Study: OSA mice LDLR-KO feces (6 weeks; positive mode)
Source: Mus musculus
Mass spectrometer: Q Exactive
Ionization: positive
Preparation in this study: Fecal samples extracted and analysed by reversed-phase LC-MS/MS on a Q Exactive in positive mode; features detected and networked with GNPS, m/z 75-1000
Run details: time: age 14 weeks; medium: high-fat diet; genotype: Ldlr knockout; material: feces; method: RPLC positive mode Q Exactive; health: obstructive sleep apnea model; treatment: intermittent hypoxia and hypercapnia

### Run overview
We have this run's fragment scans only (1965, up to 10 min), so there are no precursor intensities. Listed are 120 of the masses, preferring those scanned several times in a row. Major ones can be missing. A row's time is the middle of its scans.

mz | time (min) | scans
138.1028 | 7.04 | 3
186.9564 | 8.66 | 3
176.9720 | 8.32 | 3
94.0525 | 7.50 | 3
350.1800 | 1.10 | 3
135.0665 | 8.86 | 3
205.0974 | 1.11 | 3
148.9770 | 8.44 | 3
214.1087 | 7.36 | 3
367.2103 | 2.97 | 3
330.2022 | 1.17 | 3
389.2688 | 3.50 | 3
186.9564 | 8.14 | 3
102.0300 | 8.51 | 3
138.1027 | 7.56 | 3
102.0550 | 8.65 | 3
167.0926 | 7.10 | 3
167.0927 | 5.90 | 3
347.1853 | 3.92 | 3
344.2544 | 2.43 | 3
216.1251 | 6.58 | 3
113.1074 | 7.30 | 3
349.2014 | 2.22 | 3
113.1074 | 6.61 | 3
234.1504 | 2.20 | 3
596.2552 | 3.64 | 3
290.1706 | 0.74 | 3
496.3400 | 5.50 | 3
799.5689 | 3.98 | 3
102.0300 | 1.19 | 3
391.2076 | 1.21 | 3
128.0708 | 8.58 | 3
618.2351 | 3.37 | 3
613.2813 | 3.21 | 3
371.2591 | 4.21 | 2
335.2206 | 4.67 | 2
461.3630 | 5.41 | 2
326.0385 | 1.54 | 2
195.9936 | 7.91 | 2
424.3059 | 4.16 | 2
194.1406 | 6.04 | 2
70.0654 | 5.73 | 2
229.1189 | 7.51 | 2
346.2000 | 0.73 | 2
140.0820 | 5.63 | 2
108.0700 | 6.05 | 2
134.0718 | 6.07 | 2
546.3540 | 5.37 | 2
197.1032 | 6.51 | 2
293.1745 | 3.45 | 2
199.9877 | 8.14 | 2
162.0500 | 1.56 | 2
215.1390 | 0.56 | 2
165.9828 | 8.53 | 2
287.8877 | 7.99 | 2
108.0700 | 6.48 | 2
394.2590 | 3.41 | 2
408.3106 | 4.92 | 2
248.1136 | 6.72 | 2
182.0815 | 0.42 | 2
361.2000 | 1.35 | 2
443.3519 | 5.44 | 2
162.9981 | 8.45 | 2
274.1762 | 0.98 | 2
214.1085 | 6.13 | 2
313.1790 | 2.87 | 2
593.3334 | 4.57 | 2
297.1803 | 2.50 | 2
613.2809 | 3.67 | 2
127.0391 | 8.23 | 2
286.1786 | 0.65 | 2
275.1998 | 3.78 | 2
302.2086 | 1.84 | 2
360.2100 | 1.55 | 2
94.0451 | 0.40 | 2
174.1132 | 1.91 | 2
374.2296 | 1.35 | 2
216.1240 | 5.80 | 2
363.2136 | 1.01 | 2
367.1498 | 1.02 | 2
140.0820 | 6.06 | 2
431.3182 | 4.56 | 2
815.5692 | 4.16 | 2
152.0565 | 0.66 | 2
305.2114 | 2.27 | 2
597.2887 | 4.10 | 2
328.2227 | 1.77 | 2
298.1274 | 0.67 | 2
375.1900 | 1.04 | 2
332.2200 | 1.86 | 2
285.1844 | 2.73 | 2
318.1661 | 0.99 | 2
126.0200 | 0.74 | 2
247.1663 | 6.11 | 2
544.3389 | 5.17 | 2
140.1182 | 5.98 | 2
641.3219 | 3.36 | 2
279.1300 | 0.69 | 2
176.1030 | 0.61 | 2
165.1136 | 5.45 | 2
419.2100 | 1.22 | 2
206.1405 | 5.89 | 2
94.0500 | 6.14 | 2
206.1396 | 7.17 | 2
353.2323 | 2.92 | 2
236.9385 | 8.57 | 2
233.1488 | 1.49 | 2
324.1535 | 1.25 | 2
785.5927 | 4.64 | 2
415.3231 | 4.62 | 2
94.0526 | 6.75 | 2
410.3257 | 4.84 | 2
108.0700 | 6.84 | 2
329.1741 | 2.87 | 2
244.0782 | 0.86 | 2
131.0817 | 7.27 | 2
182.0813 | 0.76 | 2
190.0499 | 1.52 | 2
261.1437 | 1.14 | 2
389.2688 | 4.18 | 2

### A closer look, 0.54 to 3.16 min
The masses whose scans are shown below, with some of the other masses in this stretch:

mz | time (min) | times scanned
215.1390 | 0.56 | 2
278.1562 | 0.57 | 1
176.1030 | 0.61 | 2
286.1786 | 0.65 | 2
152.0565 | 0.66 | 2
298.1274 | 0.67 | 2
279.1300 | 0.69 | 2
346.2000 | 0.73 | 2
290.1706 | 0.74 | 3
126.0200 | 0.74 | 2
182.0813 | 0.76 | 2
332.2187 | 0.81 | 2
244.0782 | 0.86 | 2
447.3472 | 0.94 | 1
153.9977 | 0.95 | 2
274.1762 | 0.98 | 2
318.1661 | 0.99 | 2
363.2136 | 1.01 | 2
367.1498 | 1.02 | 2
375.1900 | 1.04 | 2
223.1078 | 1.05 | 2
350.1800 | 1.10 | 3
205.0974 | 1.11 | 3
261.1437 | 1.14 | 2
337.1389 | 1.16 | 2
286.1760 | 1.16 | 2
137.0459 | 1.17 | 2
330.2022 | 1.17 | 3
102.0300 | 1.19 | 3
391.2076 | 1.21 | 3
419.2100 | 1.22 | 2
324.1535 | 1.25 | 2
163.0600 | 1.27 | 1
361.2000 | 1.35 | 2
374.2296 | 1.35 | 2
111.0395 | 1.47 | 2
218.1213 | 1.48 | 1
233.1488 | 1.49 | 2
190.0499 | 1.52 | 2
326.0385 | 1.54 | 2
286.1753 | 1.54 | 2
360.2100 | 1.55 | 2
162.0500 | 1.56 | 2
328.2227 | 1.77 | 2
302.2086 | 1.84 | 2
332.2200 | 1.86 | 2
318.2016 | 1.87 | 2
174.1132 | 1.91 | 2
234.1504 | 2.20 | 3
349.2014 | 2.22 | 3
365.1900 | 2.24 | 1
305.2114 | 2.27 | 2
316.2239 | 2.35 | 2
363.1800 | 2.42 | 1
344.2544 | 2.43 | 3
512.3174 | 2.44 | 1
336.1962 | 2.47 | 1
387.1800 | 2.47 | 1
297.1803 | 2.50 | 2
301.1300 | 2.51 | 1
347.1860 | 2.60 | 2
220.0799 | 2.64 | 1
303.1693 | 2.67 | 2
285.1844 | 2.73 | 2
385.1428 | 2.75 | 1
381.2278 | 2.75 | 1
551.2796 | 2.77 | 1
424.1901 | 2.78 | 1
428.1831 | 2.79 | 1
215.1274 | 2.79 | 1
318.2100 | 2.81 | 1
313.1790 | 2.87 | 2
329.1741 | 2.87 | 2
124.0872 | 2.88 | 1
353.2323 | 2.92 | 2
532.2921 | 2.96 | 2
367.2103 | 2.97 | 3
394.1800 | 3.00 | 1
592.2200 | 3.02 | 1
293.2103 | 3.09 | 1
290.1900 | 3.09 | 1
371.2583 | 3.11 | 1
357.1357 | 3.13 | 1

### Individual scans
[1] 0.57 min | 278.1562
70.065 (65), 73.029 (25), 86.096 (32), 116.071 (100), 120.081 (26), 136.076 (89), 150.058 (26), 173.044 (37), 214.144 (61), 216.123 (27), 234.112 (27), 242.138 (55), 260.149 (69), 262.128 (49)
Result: Low-mass fragments fit 120.081 C8H10N+, 86.096 C5H12N+, 73.029 C3H5O2+, 70.065 C4H8N+. No confident formula. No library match.

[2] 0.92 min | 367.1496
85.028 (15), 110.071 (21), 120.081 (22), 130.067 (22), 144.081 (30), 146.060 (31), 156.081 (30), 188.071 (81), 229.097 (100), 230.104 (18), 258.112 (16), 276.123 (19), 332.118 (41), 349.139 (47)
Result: [M+H]+ of C17H22N2O7; probably 1-beta-D-Glucopyranosyl-L-tryptophan, NC(Cc1cn(C2OC(CO)C(O)C(O)C2O)c2ccccc12)C(=O)O or a near isomer. Estimated probability 0.83.
Assigned peaks:
349.139 = C17H21N2O6+
276.123 = C15H18NO4+
258.112 = C15H16NO3+
230.104 = C13H14N2O2+•
229.097 = C13H13N2O2+
188.071 = C11H10NO2+
156.081 = C11H10N+
146.060 = C9H8NO+
144.081 = C10H10N+
120.081 = C8H10N+
85.028 = C4H5O2+

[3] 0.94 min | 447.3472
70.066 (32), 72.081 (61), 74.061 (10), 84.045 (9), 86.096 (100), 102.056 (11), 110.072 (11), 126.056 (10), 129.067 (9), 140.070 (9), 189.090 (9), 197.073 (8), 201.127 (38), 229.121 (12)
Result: Low-mass fragments fit 126.056 C6H8NO2+, 102.056 C4H8NO2+, 86.096 C5H12N+, 84.045 C4H6NO+, 74.061 C3H8NO+, 72.081 C4H10N+, 70.066 C4H8N+. No confident formula. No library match.

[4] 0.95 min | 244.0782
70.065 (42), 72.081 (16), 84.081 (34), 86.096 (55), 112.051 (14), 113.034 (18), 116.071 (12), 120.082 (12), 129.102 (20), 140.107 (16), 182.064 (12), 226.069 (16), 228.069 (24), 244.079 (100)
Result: Best ion formula, uncertain: C8H15NNaO6+. A better scan would help confirm this. Estimated probability 0.70.
Assigned peaks:
244.079 = precursor
226.069 = C8H13NNaO5+
116.071 = C5H10NO2+
86.096 = C5H12N+
84.081 = C5H10N+
72.081 = C4H10N+
70.065 = C4H8N+
Chance of each structure for C8H15NO6 [M+Na]+:
N-acetylglucosamine, CC(=O)NC1C(O)OC(CO)C(O)C1O: 0.11
N-Acetyl-D-Mannosamine, CC(=O)NC(C=O)C(O)C(O)C(O)CO: 0.03
none of these: 0.86

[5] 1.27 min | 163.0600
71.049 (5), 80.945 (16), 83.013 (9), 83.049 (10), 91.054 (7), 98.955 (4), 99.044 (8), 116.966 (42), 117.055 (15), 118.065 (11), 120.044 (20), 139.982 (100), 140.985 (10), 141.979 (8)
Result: The ion is C6H11O5+. Much of the strong signal is not assigned to this ion.

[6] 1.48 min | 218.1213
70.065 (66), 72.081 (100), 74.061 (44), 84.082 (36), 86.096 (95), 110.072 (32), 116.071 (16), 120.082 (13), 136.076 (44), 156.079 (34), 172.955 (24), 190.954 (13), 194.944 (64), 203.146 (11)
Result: Formula candidates: C10H20NO2S+, score 0.74. Top candidate: [M+H]+ of C10H19NO2S. If C10H20NO2S+: peaks explained: 136.076 C8H10NO+, 120.082 C8H10N+, 116.071 C5H10NO2+, 86.096 C5H12N+, 84.082 C5H10N+, 74.061 C3H8NO+, 72.081 C4H10N+, 70.065 C4H8N+. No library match.

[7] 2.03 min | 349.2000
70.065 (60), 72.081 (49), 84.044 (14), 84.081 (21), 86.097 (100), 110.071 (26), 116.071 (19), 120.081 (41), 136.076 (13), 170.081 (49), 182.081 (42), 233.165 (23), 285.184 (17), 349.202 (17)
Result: Mass differences fit CH2O2 + H2O to 285.184. Low-mass fragments fit 136.076 C8H10NO+, 120.081 C8H10N+, 116.071 C5H10NO2+, 86.097 C5H12N+, 84.081 C5H10N+, 84.044 C4H6NO+, 72.081 C4H10N+, 70.065 C4H8N+. No confident formula. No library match.

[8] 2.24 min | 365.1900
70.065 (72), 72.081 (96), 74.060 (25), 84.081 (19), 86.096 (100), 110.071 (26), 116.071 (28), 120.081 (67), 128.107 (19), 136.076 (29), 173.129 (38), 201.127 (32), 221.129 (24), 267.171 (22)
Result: Formula candidates: C19H29N2O3S+, score 0.52; C15H29N2O8+, score 0.16. Top candidate: [M+H]+ of C19H28N2O3S. If C19H29N2O3S+: assigned product ions: 267.171 C14H23N2O3+, 221.129 C12H17N2O2+, 201.127 C14H17O+, 173.129 C8H17N2O2+, 136.076 C8H10NO+, 128.107 C7H14NO+, 120.081 C8H10N+, 116.071 C5H10NO2+, 86.096 C5H12N+, 84.081 C5H10N+, 74.060 C3H8NO+, 72.081 C4H10N+, 70.065 C4H8N+. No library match.

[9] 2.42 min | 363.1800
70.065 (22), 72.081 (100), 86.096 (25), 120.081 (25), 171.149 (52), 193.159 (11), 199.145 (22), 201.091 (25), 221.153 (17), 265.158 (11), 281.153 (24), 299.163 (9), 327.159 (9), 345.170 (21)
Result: Mass differences fit H2O to 345.170. Low-mass fragments fit 120.081 C8H10N+, 86.096 C5H12N+, 72.081 C4H10N+, 70.065 C4H8N+. No confident formula. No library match.

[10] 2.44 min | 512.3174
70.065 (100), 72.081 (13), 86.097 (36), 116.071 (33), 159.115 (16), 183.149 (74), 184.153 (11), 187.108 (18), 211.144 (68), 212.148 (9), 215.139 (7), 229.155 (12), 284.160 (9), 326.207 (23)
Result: Low-mass fragments fit 116.071 C5H10NO2+, 86.097 C5H12N+, 72.081 C4H10N+, 70.065 C4H8N+. No confident formula. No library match.

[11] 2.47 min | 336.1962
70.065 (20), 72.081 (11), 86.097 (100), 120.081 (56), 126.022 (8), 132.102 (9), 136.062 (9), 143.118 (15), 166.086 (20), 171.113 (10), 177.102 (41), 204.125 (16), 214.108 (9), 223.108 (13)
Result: Low-mass fragments fit 120.081 C8H10N+, 86.097 C5H12N+, 72.081 C4H10N+, 70.065 C4H8N+. No confident formula. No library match.

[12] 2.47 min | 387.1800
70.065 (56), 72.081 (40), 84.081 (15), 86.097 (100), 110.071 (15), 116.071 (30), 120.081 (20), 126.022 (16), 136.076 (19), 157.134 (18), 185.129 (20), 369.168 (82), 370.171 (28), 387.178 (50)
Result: Low-mass fragments fit 157.134 C8H17N2O+, 120.081 C8H10N+, 116.071 C5H10NO2+, 86.097 C5H12N+, 84.081 C5H10N+, 72.081 C4H10N+, 70.065 C4H8N+. No confident formula. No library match.

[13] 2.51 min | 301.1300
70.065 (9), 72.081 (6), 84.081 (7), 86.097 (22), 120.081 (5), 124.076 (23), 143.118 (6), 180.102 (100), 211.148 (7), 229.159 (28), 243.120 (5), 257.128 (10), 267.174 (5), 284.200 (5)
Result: Low-mass fragments fit 120.081 C8H10N+, 86.097 C5H12N+, 84.081 C5H10N+, 72.081 C4H10N+, 70.065 C4H8N+. No confident formula. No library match.

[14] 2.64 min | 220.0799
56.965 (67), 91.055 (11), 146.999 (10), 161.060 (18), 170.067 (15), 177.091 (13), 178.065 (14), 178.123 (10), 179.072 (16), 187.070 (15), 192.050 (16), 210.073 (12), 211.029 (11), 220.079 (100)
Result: Low-mass fragments fit 91.055 C7H7+. No confident formula. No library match.

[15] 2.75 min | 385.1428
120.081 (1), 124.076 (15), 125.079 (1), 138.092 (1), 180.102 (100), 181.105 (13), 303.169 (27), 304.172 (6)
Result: Formula candidates: C17H25N2O6S+, score 0.30. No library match.

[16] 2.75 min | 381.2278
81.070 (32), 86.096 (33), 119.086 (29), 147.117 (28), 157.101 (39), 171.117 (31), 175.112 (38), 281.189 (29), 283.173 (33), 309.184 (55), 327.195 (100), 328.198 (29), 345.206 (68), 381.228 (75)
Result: Mass differences fit 2 H2O to 345.206, 3 H2O to 327.195. Low-mass fragments fit 171.117 C13H15+, 157.101 C12H13+, 147.117 C11H15+, 119.086 C9H11+, 86.096 C5H12N+, 81.070 C6H9+. Formula candidates: C22H29N4O2+, score 0.20. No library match.

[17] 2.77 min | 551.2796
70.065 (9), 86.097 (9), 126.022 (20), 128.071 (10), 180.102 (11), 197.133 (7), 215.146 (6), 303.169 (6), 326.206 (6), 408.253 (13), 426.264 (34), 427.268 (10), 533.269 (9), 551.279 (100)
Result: Best ion formula, uncertain: C25H39N6O8+. The call may need more than this one scan. Estimated probability 0.59.
Assigned peaks:
551.279 = precursor
533.269 = C25H37N6O7+
197.133 = C15H17+
180.102 = C10H14NO2+
128.071 = C6H10NO2+
86.097 = C5H12N+
70.065 = C4H8N+
Chance of each structure for C25H38N6O8 [M+H]+:
CC(C)CC(N)C(=O)NC(CCC(N)=O)C(=O)NCC(=O)NC(Cc1ccccc1)C(=O)NC(CO)C(=O)O (in silico): 0.11
none of these: 0.89

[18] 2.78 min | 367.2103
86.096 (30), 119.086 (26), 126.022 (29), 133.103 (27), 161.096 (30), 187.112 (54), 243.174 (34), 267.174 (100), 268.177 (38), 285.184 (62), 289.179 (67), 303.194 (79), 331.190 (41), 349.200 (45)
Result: Mass differences fit H2O to 349.200, 2 H2O to 331.190, CH2O2 + H2O to 303.194. Low-mass fragments fit 119.086 C9H11+, 86.096 C5H12N+. No confident formula. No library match.

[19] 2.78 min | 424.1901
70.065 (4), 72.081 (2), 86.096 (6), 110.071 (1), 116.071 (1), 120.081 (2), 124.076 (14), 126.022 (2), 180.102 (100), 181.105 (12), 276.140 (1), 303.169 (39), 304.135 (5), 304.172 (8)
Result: Formula candidates: C20H30N3O5S+, score 0.70. Top candidate: [M+H]+ of C20H29N3O5S. If C20H30N3O5S+: peaks explained: 304.135 C17H22NO2S+, 303.169 C17H23N2O3+, 180.102 C10H14NO2+, 124.076 C7H10NO+, 86.096 C5H12N+. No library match.

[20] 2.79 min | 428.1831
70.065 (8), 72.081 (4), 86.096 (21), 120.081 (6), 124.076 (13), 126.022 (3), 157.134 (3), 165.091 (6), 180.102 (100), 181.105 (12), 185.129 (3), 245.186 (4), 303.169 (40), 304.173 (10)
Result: Low-mass fragments fit 120.081 C8H10N+, 86.096 C5H12N+, 70.065 C4H8N+. No confident formula. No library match.

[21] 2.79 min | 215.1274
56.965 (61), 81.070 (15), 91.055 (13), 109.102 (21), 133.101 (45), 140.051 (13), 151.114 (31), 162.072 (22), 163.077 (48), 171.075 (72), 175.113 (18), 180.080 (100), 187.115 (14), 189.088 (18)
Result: Ion C11H19O4+, likely [M+H]+ of C11H18O4; structure open. Much of the strong signal is not assigned to this ion.

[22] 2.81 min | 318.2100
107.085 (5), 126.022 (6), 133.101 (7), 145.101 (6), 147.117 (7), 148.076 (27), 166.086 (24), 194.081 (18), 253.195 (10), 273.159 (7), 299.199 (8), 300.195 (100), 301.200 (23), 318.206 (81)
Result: No confident formula. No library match.

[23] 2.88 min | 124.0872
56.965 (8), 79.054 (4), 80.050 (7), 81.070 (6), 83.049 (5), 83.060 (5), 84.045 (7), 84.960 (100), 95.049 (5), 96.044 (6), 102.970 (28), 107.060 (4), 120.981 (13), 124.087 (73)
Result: Best ion formula, uncertain: C6H10N3+.

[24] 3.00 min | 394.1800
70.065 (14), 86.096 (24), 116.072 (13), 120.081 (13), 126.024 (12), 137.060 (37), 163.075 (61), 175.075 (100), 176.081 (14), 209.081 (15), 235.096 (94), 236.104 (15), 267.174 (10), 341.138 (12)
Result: Low-mass fragments fit 120.081 C8H10N+, 86.096 C5H12N+, 70.065 C4H8N+. Formula candidates: C19H28N3O4S+, score 0.15. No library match.

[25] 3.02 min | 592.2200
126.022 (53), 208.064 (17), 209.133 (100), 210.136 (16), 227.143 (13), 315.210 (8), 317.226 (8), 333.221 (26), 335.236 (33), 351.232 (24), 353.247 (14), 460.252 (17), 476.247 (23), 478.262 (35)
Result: Best ion formula, uncertain: C26H42NO10S2+. Another ion of the same compound would help confirm this. Estimated probability 0.69.
Assigned peaks:
478.262 = C22H40NO10+
476.247 = C22H38NO10+
460.252 = C22H38NO9+
353.247 = C24H33O2+
351.232 = C24H31O2+
335.236 = C24H31O+
333.221 = C24H29O+
317.226 = C24H29+
315.210 = C24H27+
227.143 = C16H19O+
209.133 = C16H17+
208.064 = C7H14NO4S+
126.022 = C2H8NO3S+

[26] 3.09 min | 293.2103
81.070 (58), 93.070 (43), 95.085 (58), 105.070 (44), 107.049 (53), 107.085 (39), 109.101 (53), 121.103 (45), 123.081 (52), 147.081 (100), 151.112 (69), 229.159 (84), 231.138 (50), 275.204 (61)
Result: Ion C18H29O3+, likely [M+H]+ of C18H28O3; structure open. Estimated probability 0.87.
Assigned peaks:
231.138 = C15H19O2+
229.159 = C16H21O+
151.112 = C10H15O+
147.081 = C10H11O+
123.081 = C8H11O+
109.101 = C8H13+
107.085 = C8H11+
107.049 = C7H7O+
105.070 = C8H9+
95.085 = C7H11+
93.070 = C7H9+
81.070 = C6H9+

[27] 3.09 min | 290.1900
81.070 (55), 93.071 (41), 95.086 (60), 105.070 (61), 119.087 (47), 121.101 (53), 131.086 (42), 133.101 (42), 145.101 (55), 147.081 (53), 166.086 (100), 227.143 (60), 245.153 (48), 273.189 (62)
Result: Low-mass fragments fit 145.101 C11H13+, 133.101 C10H13+, 131.086 C10H11+, 121.101 C9H13+, 105.070 C8H9+, 95.086 C7H11+, 93.071 C7H9+, 81.070 C6H9+. No confident formula. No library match.

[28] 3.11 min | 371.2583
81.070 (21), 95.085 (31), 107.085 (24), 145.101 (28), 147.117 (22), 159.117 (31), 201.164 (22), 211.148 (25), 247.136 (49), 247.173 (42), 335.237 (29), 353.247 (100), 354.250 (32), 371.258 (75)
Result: Mass differences fit H2O to 353.247, 2 H2O to 335.237. Low-mass fragments fit 159.117 C12H15+, 147.117 C11H15+, 145.101 C11H13+, 107.085 C8H11+, 95.085 C7H11+, 81.070 C6H9+. No confident formula. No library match.

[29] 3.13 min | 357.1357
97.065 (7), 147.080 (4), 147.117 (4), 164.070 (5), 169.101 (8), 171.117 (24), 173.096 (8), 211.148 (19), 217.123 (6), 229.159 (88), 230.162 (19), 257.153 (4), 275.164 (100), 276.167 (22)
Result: Low-mass fragments fit 171.117 C13H15+, 169.101 C13H13+. No confident formula. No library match.

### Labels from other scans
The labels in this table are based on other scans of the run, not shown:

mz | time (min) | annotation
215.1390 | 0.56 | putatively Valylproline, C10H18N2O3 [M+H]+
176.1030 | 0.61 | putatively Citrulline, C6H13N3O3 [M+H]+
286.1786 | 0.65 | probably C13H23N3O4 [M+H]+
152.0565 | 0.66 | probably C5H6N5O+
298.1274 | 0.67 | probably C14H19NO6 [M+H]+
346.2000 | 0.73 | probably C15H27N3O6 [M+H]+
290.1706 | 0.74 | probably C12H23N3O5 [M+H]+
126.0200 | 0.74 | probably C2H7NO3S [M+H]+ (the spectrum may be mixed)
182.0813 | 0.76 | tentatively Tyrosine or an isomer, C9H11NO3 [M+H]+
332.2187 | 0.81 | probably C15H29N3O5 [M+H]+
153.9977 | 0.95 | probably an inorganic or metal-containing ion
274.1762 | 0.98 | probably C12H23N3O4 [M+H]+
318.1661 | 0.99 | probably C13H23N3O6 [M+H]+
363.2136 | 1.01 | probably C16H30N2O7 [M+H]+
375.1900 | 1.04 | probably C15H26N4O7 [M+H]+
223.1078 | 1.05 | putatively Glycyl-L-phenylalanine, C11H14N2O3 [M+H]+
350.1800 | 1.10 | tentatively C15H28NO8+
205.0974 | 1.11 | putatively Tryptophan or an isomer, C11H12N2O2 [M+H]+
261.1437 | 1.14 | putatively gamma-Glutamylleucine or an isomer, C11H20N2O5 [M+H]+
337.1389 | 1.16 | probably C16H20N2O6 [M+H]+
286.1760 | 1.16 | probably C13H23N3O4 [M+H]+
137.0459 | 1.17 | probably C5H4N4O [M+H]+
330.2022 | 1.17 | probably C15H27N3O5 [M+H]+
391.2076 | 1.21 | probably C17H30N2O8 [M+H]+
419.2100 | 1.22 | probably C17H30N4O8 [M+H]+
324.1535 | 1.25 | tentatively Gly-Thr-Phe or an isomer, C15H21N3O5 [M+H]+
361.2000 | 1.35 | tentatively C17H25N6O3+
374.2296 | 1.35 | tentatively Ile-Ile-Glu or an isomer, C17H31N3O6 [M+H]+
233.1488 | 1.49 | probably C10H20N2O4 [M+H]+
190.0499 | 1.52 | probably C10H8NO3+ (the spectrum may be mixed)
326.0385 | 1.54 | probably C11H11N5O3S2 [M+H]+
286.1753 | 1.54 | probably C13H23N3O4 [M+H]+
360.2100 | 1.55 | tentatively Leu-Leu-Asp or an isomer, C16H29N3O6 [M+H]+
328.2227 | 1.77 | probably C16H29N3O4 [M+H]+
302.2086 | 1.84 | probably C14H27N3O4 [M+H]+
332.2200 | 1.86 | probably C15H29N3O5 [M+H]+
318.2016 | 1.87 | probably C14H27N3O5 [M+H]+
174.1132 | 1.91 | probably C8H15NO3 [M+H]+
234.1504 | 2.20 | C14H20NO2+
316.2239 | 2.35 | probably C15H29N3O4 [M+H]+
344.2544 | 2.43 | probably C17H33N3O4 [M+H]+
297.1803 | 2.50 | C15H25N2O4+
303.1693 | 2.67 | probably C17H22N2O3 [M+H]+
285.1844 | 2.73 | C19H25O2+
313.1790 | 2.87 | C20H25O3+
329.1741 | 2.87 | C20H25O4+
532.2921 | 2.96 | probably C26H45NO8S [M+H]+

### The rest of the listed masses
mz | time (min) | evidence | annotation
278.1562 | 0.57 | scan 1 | unknown
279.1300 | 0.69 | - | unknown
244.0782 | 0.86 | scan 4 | tentatively C8H15NNaO6+
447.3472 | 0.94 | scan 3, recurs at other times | unknown (perhaps background, or a peak's tail)
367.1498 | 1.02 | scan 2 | likely 1-beta-D-Glucopyranosyl-L-tryptophan or an isomer, C17H22N2O7 [M+H]+
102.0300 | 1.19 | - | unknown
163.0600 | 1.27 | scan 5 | probably C6H11O5+ (the spectrum may be mixed)
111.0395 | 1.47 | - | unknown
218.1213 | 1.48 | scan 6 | unknown
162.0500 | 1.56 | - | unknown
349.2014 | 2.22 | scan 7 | unknown
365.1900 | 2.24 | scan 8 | unknown
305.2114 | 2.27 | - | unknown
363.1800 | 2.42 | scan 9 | unknown
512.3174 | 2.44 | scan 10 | unknown
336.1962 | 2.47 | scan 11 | unknown
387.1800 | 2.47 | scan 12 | unknown
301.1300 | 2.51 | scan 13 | unknown
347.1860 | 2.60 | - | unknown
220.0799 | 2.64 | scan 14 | unknown
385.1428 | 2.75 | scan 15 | unknown
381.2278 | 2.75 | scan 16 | unknown
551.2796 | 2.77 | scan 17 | tentatively C25H39N6O8+
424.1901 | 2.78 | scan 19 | unknown
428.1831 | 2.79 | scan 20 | unknown
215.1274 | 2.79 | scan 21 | probably C11H18O4 [M+H]+ (the spectrum may be mixed)
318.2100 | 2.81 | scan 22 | unknown
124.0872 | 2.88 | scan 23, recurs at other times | tentatively C6H10N3+ (perhaps background, or a peak's tail)
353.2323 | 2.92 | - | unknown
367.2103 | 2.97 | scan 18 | unknown
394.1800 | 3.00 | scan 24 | unknown
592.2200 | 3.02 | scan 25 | tentatively C26H42NO10S2+
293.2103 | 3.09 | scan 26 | probably C18H28O3 [M+H]+
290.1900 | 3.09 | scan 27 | unknown
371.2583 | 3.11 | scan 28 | unknown
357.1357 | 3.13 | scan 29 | unknown